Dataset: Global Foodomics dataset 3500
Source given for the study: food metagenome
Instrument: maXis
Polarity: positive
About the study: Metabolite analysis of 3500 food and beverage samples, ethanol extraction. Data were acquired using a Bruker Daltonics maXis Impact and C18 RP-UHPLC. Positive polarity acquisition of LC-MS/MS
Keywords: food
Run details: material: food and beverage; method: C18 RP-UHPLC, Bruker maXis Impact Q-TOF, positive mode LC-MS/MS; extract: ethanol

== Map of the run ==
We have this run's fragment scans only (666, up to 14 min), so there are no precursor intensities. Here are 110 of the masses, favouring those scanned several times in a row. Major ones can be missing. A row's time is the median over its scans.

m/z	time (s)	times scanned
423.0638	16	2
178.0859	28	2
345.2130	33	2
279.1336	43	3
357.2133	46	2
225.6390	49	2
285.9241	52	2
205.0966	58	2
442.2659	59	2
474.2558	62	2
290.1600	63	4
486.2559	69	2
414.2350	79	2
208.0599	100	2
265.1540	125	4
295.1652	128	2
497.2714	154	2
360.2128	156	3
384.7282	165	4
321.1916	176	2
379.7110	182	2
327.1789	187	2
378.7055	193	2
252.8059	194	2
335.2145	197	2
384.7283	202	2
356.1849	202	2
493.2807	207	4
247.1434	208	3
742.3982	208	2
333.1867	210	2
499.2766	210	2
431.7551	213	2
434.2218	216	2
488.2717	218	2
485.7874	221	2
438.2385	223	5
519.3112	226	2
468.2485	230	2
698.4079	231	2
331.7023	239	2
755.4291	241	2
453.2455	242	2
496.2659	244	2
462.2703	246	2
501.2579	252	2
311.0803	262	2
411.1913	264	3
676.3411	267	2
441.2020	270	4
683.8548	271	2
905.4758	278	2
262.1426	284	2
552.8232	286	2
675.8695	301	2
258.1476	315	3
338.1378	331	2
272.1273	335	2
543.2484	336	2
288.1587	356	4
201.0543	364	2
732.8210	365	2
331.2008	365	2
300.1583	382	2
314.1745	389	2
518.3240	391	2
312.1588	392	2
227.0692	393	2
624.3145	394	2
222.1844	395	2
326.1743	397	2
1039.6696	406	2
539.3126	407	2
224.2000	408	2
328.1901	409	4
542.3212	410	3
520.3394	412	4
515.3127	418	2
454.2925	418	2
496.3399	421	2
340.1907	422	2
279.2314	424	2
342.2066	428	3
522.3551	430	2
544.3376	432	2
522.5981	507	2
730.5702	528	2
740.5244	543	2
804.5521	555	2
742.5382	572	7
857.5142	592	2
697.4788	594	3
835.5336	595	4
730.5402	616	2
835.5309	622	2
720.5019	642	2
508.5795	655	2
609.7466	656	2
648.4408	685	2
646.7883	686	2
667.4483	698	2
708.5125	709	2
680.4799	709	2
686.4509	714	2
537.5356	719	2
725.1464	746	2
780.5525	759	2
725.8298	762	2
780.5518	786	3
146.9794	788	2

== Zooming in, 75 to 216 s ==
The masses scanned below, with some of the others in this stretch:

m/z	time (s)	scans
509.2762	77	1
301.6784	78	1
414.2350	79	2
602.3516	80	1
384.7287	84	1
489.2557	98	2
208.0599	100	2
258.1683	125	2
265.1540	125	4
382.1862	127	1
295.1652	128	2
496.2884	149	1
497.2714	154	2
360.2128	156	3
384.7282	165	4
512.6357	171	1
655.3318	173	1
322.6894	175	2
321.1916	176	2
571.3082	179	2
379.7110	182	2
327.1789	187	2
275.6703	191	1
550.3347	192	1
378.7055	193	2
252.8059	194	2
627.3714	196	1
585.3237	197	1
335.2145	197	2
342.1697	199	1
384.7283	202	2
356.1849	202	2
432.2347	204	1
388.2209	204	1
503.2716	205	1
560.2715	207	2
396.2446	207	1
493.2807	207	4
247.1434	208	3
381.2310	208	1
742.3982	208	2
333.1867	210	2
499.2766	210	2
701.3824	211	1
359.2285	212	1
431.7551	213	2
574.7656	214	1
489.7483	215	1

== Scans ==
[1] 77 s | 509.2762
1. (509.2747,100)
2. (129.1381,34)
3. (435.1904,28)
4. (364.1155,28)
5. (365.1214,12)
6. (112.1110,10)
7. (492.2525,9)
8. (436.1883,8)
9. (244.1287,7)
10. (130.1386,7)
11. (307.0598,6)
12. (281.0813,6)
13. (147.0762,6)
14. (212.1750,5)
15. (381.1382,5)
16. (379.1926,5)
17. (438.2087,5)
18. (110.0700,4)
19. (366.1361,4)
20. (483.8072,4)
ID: C28H37N4O5+; most likely C28H36N4O5 as [M+H]+. No structure assigned.
Peaks:
  110.0700: C5H8N3+
  112.1110: C7H14N+
  129.1381: C7H17N2+
  147.0762: C5H11N2O3+
  212.1750: C11H22N3O+
  244.1287: C10H18N3O4+
  281.0813: C17H13O4+
  307.0598: C18H11O5+
  364.1155: C21H18NO5+
  379.1926: C27H25NO+•
  435.1904: C25H27N2O5+ (C3H10N2 lost)
  509.2747: precursor

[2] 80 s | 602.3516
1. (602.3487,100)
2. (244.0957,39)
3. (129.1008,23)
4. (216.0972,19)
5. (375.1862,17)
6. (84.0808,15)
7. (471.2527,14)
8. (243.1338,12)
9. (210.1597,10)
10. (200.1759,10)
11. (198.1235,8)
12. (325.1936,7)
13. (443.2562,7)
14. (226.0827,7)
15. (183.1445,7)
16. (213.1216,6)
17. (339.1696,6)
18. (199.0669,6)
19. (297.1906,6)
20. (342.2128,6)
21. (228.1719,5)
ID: C26H48N7O9+; most likely C26H47N7O9 as [M+H]+. No structure assigned.
Peaks:
  84.0808: C5H10N+
  129.1008: C6H13N2O+
  198.1235: C9H16N3O2+
  200.1759: C10H22N3O+
  210.1597: C11H20N3O+
  213.1216: C10H17N2O3+
  226.0827: C10H8N7+
  244.0957: C14H14NO3+
  375.1862: C15H27N4O7+
  471.2527: C20H35N6O7+
  602.3487: precursor
Structure candidates for C26H47N7O9 [M+H]+, most likely first:
  CC(C)CC(NC(=O)C(CCC(=O)O)NC(=O)C(CC(N)=O)NC(=O)C(NC(=O)C(N)CCCCN)C(C)C)C(=O)O (in silico) 9%
  CCC(C)C(NC(=O)C(CCC(=O)O)NC(=O)C(CC(N)=O)NC(=O)C(NC(=O)C(N)CCCCN)C(C)C)C(=O)O (in silico) 4%
  other 87%

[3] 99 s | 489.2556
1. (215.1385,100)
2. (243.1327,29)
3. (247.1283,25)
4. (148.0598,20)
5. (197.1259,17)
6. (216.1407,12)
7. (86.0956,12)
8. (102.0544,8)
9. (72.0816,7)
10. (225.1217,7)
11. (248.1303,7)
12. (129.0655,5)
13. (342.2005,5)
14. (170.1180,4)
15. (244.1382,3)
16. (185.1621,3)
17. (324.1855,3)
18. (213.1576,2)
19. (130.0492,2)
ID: C21H37N4O9+; most likely C21H36N4O9 as [M+H]+. No structure assigned. Class: Polypeptides.
Peaks:
  86.0956: C5H12N+
  102.0544: C4H8NO2+
  129.0655: C5H9N2O2+
  148.0598: C5H10NO4+
  215.1385: C10H19N2O3+
  225.1217: C11H17N2O3+
  243.1327: C11H19N2O4+
  247.1283: C10H19N2O5+
  342.2005: C16H28N3O5+
Structure candidates for C21H36N4O9 [M+H]+, most likely first:
  CC(C)CC(NC(=O)C(N)CCC(=O)O)C(=O)NC(C(=O)NC(CCC(=O)O)C(=O)O)C(C)C (in silico) 6%
  CCC(C)C(NC(=O)C(N)CCC(=O)O)C(=O)NC(C(=O)NC(CCC(=O)O)C(=O)O)C(C)C (in silico) 4%
  other 90%

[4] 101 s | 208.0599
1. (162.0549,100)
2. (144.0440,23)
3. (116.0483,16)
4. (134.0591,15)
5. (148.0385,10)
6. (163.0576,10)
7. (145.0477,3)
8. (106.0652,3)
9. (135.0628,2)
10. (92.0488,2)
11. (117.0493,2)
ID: C10H10NO4+; most likely C10H9NO4 as [M+H]+. No structure assigned.
Peaks:
  116.0483: C8H6N+ (C2H4O4 lost)
  134.0591: C8H8NO+ (C2H2O3 lost)
  144.0440: C9H6NO+ (CH2O2 + H2O lost)
  148.0385: C8H6NO2+ (C2H4O2 lost)
  162.0549: C9H8NO2+ (CH2O2 lost)
Structure candidates for C10H9NO4 [M+H]+, most likely first:
  2-(7-hydroxy-2-oxo-1,3-dihydroindol-3-yl)acetic acid, O=C(O)CC1C(=O)Nc2c(O)cccc21 14%
  2-(6-hydroxy-2-oxo-1,3-dihydroindol-3-yl)acetic acid, O=C(O)CC1C(=O)Nc2cc(O)ccc21 5%
  2-(5-hydroxy-2-oxo-1,3-dihydroindol-3-yl)acetic acid, O=C(O)CC1C(=O)Nc2ccc(O)cc21 (in silico) 3%
  other 78%

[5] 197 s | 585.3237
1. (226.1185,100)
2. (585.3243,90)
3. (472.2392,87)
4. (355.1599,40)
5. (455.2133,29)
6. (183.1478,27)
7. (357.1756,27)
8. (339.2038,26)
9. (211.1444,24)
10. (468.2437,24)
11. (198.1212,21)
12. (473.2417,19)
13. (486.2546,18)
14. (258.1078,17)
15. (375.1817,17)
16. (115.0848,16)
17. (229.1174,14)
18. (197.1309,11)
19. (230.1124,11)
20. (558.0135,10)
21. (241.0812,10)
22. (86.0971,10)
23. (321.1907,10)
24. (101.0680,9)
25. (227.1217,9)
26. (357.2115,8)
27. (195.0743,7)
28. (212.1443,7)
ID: C26H45N6O9+; most likely C26H44N6O9 as [M+H]+. No structure assigned.
Peaks:
  86.0971: C5H12N+
  183.1478: C10H19N2O+
  197.1309: C15H17+
  198.1212: C7H14N6O+•
  211.1444: C11H19N2O2+
  226.1185: C10H16N3O3+
  230.1124: C9H16N3O4+
  258.1078: C10H16N3O5+
  339.2038: C18H29NO5+•
  355.1599: C15H23N4O6+
  357.1756: C15H25N4O6+
  375.1817: C10H27N6O9+
  468.2437: C21H34N5O7+
  472.2392: C20H34N5O8+
  486.2546: C21H36N5O8+ (C5H9NO lost)
  585.3243: precursor
Structure candidates for C26H44N6O9 [M+H]+, most likely first:
  CC(C)CC(N)C(=O)N1CCCC1C(=O)NC(CCC(N)=O)C(=O)NC(CCC(=O)O)C(=O)NC(C(=O)O)C(C)C (in silico) 11%
  CCC(C)C(N)C(=O)N1CCCC1C(=O)NC(CCC(N)=O)C(=O)NC(CCC(=O)O)C(=O)NC(C(=O)O)C(C)C (in silico) 6%
  other 83%

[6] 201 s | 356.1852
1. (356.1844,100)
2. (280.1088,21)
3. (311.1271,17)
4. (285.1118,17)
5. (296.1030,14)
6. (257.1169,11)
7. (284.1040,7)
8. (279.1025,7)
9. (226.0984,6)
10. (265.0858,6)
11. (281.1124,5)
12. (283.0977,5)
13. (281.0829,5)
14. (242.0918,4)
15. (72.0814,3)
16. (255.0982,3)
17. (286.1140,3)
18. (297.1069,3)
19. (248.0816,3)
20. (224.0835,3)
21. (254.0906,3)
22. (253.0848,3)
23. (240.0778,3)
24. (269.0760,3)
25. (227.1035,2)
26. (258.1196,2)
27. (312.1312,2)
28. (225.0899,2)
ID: The ion is C21H26NO4+.
Peaks:
  72.0814: C4H10N+
  224.0835: C15H12O2+•
  225.0899: C15H13O2+
  226.0984: C15H14O2+•
  240.0778: C15H12O3+•
  242.0918: C15H14O3+•
  253.0848: C16H13O3+
  257.1169: C16H17O3+ (C5H9NO lost)
  280.1088: C18H16O3+•
  284.1040: C17H16O4+•
  285.1118: C17H17O4+ (C4H9N lost)
  296.1030: C18H16O4+•
  311.1271: C19H19O4+ (C2H7N lost)
  356.1844: precursor

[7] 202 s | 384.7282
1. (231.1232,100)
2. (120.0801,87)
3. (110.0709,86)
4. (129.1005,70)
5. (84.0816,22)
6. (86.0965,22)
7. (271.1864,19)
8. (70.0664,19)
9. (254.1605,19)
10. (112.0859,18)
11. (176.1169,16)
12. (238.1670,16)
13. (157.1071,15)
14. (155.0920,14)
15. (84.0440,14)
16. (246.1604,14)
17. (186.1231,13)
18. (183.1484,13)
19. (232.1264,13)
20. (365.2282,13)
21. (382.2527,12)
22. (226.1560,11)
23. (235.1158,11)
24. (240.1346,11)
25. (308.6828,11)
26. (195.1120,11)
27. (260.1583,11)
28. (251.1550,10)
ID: By mass alone: 157.1071 C6H13N4O+, 120.0801 C8H10N+, 112.0859 C5H10N3+, 86.0965 C5H12N+, 84.0440 C4H6NO+. Possible markers: 120.0801 (phenylalanine immonium), 86.0965 (leucine or isoleucine immonium). No confident formula. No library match.

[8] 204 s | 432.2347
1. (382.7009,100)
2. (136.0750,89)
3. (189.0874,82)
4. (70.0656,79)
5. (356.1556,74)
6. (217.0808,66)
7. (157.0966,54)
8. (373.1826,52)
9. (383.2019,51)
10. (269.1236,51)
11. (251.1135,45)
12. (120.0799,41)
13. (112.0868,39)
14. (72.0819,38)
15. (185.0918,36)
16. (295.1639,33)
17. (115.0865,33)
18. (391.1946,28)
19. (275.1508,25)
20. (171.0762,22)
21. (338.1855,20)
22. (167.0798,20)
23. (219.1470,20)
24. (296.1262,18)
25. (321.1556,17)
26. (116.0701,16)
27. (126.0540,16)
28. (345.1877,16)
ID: By mass alone: 120.0799 C8H10N+, 116.0701 C5H10NO2+, 115.0865 C5H11N2O+, 70.0656 C4H8N+. Possible markers: 120.0799 (phenylalanine immonium), 70.0656 (proline immonium). No confident formula. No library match.

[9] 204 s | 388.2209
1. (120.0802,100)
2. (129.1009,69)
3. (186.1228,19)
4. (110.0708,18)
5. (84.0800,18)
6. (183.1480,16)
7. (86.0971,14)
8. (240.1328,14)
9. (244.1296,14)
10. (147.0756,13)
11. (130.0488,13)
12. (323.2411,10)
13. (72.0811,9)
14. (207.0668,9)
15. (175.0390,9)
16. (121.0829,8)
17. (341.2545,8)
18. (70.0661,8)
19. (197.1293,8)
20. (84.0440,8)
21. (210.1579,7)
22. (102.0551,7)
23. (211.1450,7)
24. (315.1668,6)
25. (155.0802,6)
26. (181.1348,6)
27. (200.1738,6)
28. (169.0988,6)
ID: By mass alone: 147.0756 C5H11N2O3+, 130.0488 C5H8NO3+, 120.0802 C8H10N+, 102.0551 C4H8NO2+, 84.0800 C5H10N+, 84.0440 C4H6NO+, 72.0811 C4H10N+. Possible markers: 120.0802 (phenylalanine immonium), 84.0800 (lysine or pipecolate immonium). No confident formula. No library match.

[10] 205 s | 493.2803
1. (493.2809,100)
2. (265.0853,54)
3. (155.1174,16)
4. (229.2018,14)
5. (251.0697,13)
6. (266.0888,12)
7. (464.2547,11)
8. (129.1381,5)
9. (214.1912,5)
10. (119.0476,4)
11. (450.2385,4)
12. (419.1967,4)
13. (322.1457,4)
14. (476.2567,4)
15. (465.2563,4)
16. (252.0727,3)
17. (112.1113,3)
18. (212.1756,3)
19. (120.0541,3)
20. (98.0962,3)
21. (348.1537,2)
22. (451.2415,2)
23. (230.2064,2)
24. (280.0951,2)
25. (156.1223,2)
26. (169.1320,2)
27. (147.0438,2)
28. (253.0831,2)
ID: [M+H]+ of C28H36N4O4; a weak lead is O=C1C2c3cc(ccc3OC2c2ccc(O)cc2)C2CC(O)=NCCCN1CCCCNCCCN2 or something close to it.
Peaks:
  98.0962: C6H12N+
  112.1113: C7H14N+
  129.1381: C7H17N2+
  155.1174: C8H15N2O+
  212.1756: C11H22N3O+
  214.1912: C11H24N3O+
  229.2018: C11H25N4O+
  251.0697: C16H11O3+
  265.0853: C17H13O3+
  419.1967: C25H27N2O4+ (C3H10N2 lost)
  450.2385: C26H32N3O4+ (C2H5N lost)
  464.2547: C27H34N3O4+ (CH3N lost)
  493.2809: precursor
Structure candidates for C28H36N4O4 [M+H]+, most likely first:
  O=C1C2c3cc(ccc3OC2c2ccc(O)cc2)C2CC(O)=NCCCN1CCCCNCCCN2 35%
  O=C1CC2NCCCNCCCCN(CCCN1)C(=O)C=Cc1ccc(O)c(c1)Oc1ccc2cc1 12%
  O=C1CC2NCCCNCCCCN(CCCN1)C(=O)C1c3c(cccc32)OC1c1ccc(O)cc1 11%
  O=C1CC2NCCCCNCCCN(CCCN1)C(=O)C1c3cc2ccc3OC1c1ccc(O)cc1 6%
  other 36%

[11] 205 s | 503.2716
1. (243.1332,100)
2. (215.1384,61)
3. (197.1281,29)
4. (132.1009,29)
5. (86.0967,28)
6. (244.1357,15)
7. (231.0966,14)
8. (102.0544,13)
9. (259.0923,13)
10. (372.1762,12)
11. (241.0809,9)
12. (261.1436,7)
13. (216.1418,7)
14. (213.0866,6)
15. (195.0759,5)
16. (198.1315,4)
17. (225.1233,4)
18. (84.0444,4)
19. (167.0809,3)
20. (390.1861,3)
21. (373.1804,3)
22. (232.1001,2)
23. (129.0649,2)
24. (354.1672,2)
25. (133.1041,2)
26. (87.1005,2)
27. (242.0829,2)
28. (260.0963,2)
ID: [M+H]+ of C22H38N4O9; a weak lead is CC(C)CC(N)C(=O)NC(CCC(=O)O)C(=O)NC(CCC(=O)O)C(=O)NC(CC(C)C)C(=O)O or something close to it.
Peaks:
  86.0967: C5H12N+
  102.0544: C4H8NO2+
  132.1009: C6H14NO2+
  195.0759: C9H11N2O3+
  197.1281: C10H17N2O2+
  213.0866: C9H13N2O4+
  215.1384: C10H19N2O3+
  225.1233: C11H17N2O3+
  231.0966: C9H15N2O5+
  241.0809: C10H13N2O5+
  243.1332: C11H19N2O4+
  259.0923: C10H15N2O6+
  261.1436: C11H21N2O5+
  372.1762: C16H26N3O7+
Structure candidates for C22H38N4O9 [M+H]+, most likely first:
  CC(C)CC(N)C(=O)NC(CCC(=O)O)C(=O)NC(CCC(=O)O)C(=O)NC(CC(C)C)C(=O)O 34%
  other 66%

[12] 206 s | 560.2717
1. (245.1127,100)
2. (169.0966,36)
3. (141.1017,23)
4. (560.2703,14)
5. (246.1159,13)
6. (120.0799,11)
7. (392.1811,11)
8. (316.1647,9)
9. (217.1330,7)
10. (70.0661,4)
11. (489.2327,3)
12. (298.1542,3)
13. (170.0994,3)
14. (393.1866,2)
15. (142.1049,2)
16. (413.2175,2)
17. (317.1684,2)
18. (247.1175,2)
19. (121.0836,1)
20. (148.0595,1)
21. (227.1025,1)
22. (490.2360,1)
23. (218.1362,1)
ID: Likely CC(N)C(=O)N1CCCC1C(=O)NC(Cc1ccccc1)C(=O)N1CCCC1C(=O)NC(CCC(=O)O)C(=O)O or a close isomer (C27H37N5O8, [M+H]+).
Peaks:
  120.0799: C8H10N+
  141.1017: C7H13N2O+
  169.0966: C8H13N2O2+
  217.1330: C13H17N2O+
  245.1127: C10H17N2O5+
  316.1647: C17H22N3O3+
  392.1811: C19H26N3O6+
  560.2703: precursor

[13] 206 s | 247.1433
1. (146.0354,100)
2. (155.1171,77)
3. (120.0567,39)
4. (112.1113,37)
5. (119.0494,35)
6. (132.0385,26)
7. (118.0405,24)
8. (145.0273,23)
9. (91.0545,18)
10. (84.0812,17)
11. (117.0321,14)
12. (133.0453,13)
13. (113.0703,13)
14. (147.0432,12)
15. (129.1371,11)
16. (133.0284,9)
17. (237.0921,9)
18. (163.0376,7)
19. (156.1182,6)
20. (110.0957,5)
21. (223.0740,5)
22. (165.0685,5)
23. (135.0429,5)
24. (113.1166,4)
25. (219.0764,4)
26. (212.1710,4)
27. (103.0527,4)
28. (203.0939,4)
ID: Formula candidates: C14H19N2O2+ 0.70. Under C14H19N2O2+: fragment formulas: 165.0685 C13H9+, 155.1171 C8H15N2O+, 147.0432 C9H7O2+, 145.0273 C9H5O2+, 135.0429 C8H7O2+, 133.0284 C8H5O2+, 119.0494 C8H7O+, 117.0321 C8H5O+, 113.0703 C5H9N2O+, 112.1113 C7H14N+, 110.0957 C7H12N+, 91.0545 C7H7+, 84.0812 C5H10N+. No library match.

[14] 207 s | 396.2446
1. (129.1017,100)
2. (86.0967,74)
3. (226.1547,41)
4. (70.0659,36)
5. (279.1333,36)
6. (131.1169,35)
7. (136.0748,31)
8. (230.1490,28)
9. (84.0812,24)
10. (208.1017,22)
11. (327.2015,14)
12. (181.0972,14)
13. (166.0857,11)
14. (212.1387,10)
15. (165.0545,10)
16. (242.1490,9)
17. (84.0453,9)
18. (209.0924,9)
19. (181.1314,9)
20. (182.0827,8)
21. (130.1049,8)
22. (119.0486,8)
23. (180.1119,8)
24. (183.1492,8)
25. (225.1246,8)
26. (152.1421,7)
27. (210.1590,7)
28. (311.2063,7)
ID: By mass alone: 152.1421 C10H18N+, 86.0967 C5H12N+, 84.0812 C5H10N+. Possible markers: 86.0967 (leucine or isoleucine immonium), 84.0812 (lysine or pipecolate immonium). No confident formula. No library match.

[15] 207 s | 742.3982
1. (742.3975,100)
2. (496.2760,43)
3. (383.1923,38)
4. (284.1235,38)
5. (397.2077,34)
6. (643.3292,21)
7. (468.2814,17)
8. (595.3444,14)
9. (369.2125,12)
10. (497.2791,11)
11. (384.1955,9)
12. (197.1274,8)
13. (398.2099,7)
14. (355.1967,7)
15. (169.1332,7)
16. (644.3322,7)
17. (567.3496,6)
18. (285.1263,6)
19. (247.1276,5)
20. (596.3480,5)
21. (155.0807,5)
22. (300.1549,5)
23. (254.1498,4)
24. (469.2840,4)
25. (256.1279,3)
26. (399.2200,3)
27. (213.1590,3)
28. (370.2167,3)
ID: [M+H]+ of C33H55N7O12; a weak lead is CCC(C)C(NC(=O)C(CCC(=O)O)NC(=O)CNC(=O)C1CCCN1C(=O)C(N)C(C)C)C(=O)NC(C(=O)NC(CCC(=O)O)C(=O)O)C(C)C or something close to it.
Peaks:
  155.0807: C7H11N2O2+
  169.1332: C9H17N2O+
  197.1274: C10H17N2O2+
  213.1590: C11H21N2O2+
  247.1276: C10H19N2O5+
  254.1498: C12H20N3O3+
  256.1279: C11H18N3O4+
  397.2077: C18H29N4O6+
  643.3292: C28H47N6O11+ (C5H9NO lost)
  742.3975: precursor

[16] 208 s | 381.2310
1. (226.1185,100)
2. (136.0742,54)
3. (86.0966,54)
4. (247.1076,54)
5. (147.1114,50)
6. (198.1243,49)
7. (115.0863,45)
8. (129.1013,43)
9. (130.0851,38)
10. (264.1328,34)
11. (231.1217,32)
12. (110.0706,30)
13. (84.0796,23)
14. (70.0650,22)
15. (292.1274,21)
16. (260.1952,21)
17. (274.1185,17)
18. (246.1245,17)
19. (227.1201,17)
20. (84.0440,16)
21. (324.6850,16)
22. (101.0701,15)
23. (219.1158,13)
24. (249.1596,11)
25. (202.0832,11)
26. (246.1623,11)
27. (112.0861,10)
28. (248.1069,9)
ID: By mass alone: 147.1114 C6H15N2O2+, 115.0863 C5H11N2O+, 112.0861 C5H10N3+, 110.0706 C5H8N3+, 101.0701 C4H9N2O+, 86.0966 C5H12N+, 84.0796 C5H10N+, 84.0440 C4H6NO+, 70.0650 C4H8N+. Possible markers: 110.0706 (histidine immonium), 86.0966 (leucine or isoleucine immonium), 84.0796 (lysine or pipecolate immonium). No confident formula. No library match.

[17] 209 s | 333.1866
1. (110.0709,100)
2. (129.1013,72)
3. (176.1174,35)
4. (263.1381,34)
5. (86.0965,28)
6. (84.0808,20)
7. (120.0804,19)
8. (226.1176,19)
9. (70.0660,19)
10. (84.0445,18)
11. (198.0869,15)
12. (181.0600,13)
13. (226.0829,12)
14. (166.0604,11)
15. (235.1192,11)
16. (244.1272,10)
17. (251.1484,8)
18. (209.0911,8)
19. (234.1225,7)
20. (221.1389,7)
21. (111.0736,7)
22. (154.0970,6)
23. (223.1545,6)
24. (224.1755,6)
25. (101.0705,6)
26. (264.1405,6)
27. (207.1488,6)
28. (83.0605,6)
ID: By mass alone: 120.0804 C8H10N+, 101.0705 C4H9N2O+, 86.0965 C5H12N+, 84.0808 C5H10N+, 84.0445 C4H6NO+, 83.0605 C4H7N2+. Possible markers: 120.0804 (phenylalanine immonium), 86.0965 (leucine or isoleucine immonium), 84.0808 (lysine or pipecolate immonium). No confident formula. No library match.

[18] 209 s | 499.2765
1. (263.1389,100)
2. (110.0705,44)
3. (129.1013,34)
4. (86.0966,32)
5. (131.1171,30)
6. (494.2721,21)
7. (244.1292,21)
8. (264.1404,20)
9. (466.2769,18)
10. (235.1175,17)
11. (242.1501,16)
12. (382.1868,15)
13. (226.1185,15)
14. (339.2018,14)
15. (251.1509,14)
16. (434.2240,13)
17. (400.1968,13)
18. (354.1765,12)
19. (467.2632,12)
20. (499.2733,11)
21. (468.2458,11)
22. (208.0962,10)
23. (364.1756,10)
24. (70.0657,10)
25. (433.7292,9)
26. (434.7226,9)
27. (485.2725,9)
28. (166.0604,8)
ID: By mass alone: 110.0705 C5H8N3+, 86.0966 C5H12N+, 70.0657 C4H8N+. Possible markers: 110.0705 (histidine immonium), 86.0966 (leucine or isoleucine immonium). No confident formula. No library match.

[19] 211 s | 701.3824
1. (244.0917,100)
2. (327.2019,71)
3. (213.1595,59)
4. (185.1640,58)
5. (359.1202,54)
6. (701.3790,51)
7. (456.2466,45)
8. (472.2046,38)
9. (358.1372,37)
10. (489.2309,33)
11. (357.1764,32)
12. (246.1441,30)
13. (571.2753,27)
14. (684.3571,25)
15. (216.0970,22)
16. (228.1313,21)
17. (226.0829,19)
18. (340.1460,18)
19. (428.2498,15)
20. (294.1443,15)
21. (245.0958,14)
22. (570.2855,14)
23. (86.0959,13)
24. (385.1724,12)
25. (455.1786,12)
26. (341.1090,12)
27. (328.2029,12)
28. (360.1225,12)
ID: C30H53N8O11+; most likely C30H52N8O11 as [M+H]+. No structure assigned. Class: Carboxylic acids and derivatives.
Peaks:
  86.0959: C5H12N+
  185.1640: C10H21N2O+
  213.1595: C11H21N2O2+
  226.0829: C10H8N7+
  228.1313: C8H16N6O2+•
  340.1460: C10H22N5O8+
  358.1372: C18H20N3O5+
  455.1786: C21H29NO10+•
  472.2046: C19H30N5O9+
  684.3571: C30H50N7O11+ (NH3 lost)
  701.3790: precursor

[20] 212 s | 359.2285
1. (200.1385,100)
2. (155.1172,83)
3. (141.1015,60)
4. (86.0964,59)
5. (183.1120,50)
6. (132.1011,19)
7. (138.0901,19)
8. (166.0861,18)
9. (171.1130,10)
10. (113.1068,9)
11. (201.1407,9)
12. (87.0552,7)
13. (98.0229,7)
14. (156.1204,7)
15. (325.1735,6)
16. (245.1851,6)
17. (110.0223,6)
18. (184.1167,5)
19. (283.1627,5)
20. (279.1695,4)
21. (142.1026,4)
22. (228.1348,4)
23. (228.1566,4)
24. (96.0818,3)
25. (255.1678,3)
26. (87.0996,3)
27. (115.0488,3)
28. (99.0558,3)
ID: C16H31N4O5+; most likely C16H30N4O5 as [M+H]+. No structure assigned.
Peaks:
  86.0964: C5H12N+
  87.0552: C3H7N2O+
  98.0229: C4H4NO2+
  110.0223: C5H4NO2+
  113.1068: C6H13N2+
  132.1011: C6H14NO2+
  138.0901: C8H12NO+
  141.1015: C7H13N2O+
  155.1172: C8H15N2O+
  166.0861: C9H12NO2+
  171.1130: C8H15N2O2+
  183.1120: C9H15N2O2+
  200.1385: C9H18N3O2+
  245.1851: C12H25N2O3+
  279.1695: C15H23N2O3+
  283.1627: C14H23N2O4+ (C2H8N2O lost)

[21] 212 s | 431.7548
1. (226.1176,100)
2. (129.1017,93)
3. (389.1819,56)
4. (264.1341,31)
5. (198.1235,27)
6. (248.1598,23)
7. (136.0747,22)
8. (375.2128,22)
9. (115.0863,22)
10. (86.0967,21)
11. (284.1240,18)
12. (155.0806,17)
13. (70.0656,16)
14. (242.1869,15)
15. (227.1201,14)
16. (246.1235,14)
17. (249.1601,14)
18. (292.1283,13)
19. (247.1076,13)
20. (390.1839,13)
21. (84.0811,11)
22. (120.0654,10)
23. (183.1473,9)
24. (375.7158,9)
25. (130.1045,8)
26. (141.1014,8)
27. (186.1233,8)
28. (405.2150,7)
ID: By mass alone: 120.0654 C4H10NO3+, 115.0863 C5H11N2O+, 86.0967 C5H12N+, 84.0811 C5H10N+, 70.0656 C4H8N+. Possible markers: 86.0967 (leucine or isoleucine immonium), 70.0656 (proline immonium). No confident formula. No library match.

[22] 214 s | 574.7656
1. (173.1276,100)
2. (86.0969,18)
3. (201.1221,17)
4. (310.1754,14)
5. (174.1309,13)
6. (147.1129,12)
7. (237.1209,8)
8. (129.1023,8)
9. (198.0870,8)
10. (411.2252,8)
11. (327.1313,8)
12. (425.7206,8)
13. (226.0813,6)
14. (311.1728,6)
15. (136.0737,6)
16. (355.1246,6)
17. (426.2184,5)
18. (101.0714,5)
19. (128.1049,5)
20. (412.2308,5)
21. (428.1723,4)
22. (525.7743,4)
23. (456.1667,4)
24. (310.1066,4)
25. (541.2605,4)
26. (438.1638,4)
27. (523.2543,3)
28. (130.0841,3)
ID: By mass alone: 129.1023 C6H13N2O+, 101.0714 C4H9N2O+, 86.0969 C5H12N+. Possible markers: 86.0969 (leucine or isoleucine immonium). No confident formula. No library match.

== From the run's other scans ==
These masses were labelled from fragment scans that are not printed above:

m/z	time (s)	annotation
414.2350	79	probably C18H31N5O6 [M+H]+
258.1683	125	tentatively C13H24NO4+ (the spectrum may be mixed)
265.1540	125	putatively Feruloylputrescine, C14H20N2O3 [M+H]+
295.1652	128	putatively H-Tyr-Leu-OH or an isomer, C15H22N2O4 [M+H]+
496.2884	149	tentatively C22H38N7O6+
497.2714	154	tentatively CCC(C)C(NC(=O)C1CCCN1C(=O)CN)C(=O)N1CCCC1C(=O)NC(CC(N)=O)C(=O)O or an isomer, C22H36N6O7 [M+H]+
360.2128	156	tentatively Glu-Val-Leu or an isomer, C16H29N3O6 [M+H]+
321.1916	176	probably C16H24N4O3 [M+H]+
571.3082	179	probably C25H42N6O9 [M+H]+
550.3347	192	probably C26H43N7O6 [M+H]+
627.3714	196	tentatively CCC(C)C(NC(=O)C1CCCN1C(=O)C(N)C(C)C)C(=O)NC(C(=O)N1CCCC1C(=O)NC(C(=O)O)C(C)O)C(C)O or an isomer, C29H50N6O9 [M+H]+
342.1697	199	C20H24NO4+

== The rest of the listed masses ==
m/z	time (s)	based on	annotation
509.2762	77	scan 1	probably C28H36N4O5 [M+H]+
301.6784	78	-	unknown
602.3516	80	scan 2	probably C26H47N7O9 [M+H]+
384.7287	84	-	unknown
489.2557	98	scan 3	probably C21H36N4O9 [M+H]+
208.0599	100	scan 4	probably C10H9NO4 [M+H]+
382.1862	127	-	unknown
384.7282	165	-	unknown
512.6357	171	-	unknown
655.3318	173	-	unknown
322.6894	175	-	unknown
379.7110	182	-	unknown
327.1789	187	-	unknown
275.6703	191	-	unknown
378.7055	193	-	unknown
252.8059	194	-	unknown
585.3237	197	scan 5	probably C26H44N6O9 [M+H]+
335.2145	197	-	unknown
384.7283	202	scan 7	unknown
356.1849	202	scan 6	C21H26NO4+
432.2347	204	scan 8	unknown
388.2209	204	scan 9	unknown
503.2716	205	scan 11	tentatively CC(C)CC(N)C(=O)NC(CCC(=O)O)C(=O)NC(CCC(=O)O)C(=O)NC(CC(C)C)C(=O)O or an isomer, C22H38N4O9 [M+H]+
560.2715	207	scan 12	likely CC(N)C(=O)N1CCCC1C(=O)NC(Cc1ccccc1)C(=O)N1CCCC1C(=O)NC(CCC(=O)O)C(=O)O or an isomer, C27H37N5O8 [M+H]+
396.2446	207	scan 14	unknown
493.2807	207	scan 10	tentatively O=C1C2c3cc(ccc3OC2c2ccc(O)cc2)C2CC(O)=NCCCN1CCCCNCCCN2 or an isomer, C28H36N4O4 [M+H]+
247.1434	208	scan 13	unknown
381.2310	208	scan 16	unknown
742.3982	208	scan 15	tentatively CCC(C)C(NC(=O)C(CCC(=O)O)NC(=O)CNC(=O)C1CCCN1C(=O)C(N)C(C)C)C(=O)NC(C(=O)NC(CCC(=O)O)C(=O)O)C(C)C or an isomer, C33H55N7O12 [M+H]+
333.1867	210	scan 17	unknown
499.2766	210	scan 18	unknown
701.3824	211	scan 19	probably C30H52N8O11 [M+H]+
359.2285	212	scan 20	probably C16H30N4O5 [M+H]+
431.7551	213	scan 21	unknown
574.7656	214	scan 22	unknown
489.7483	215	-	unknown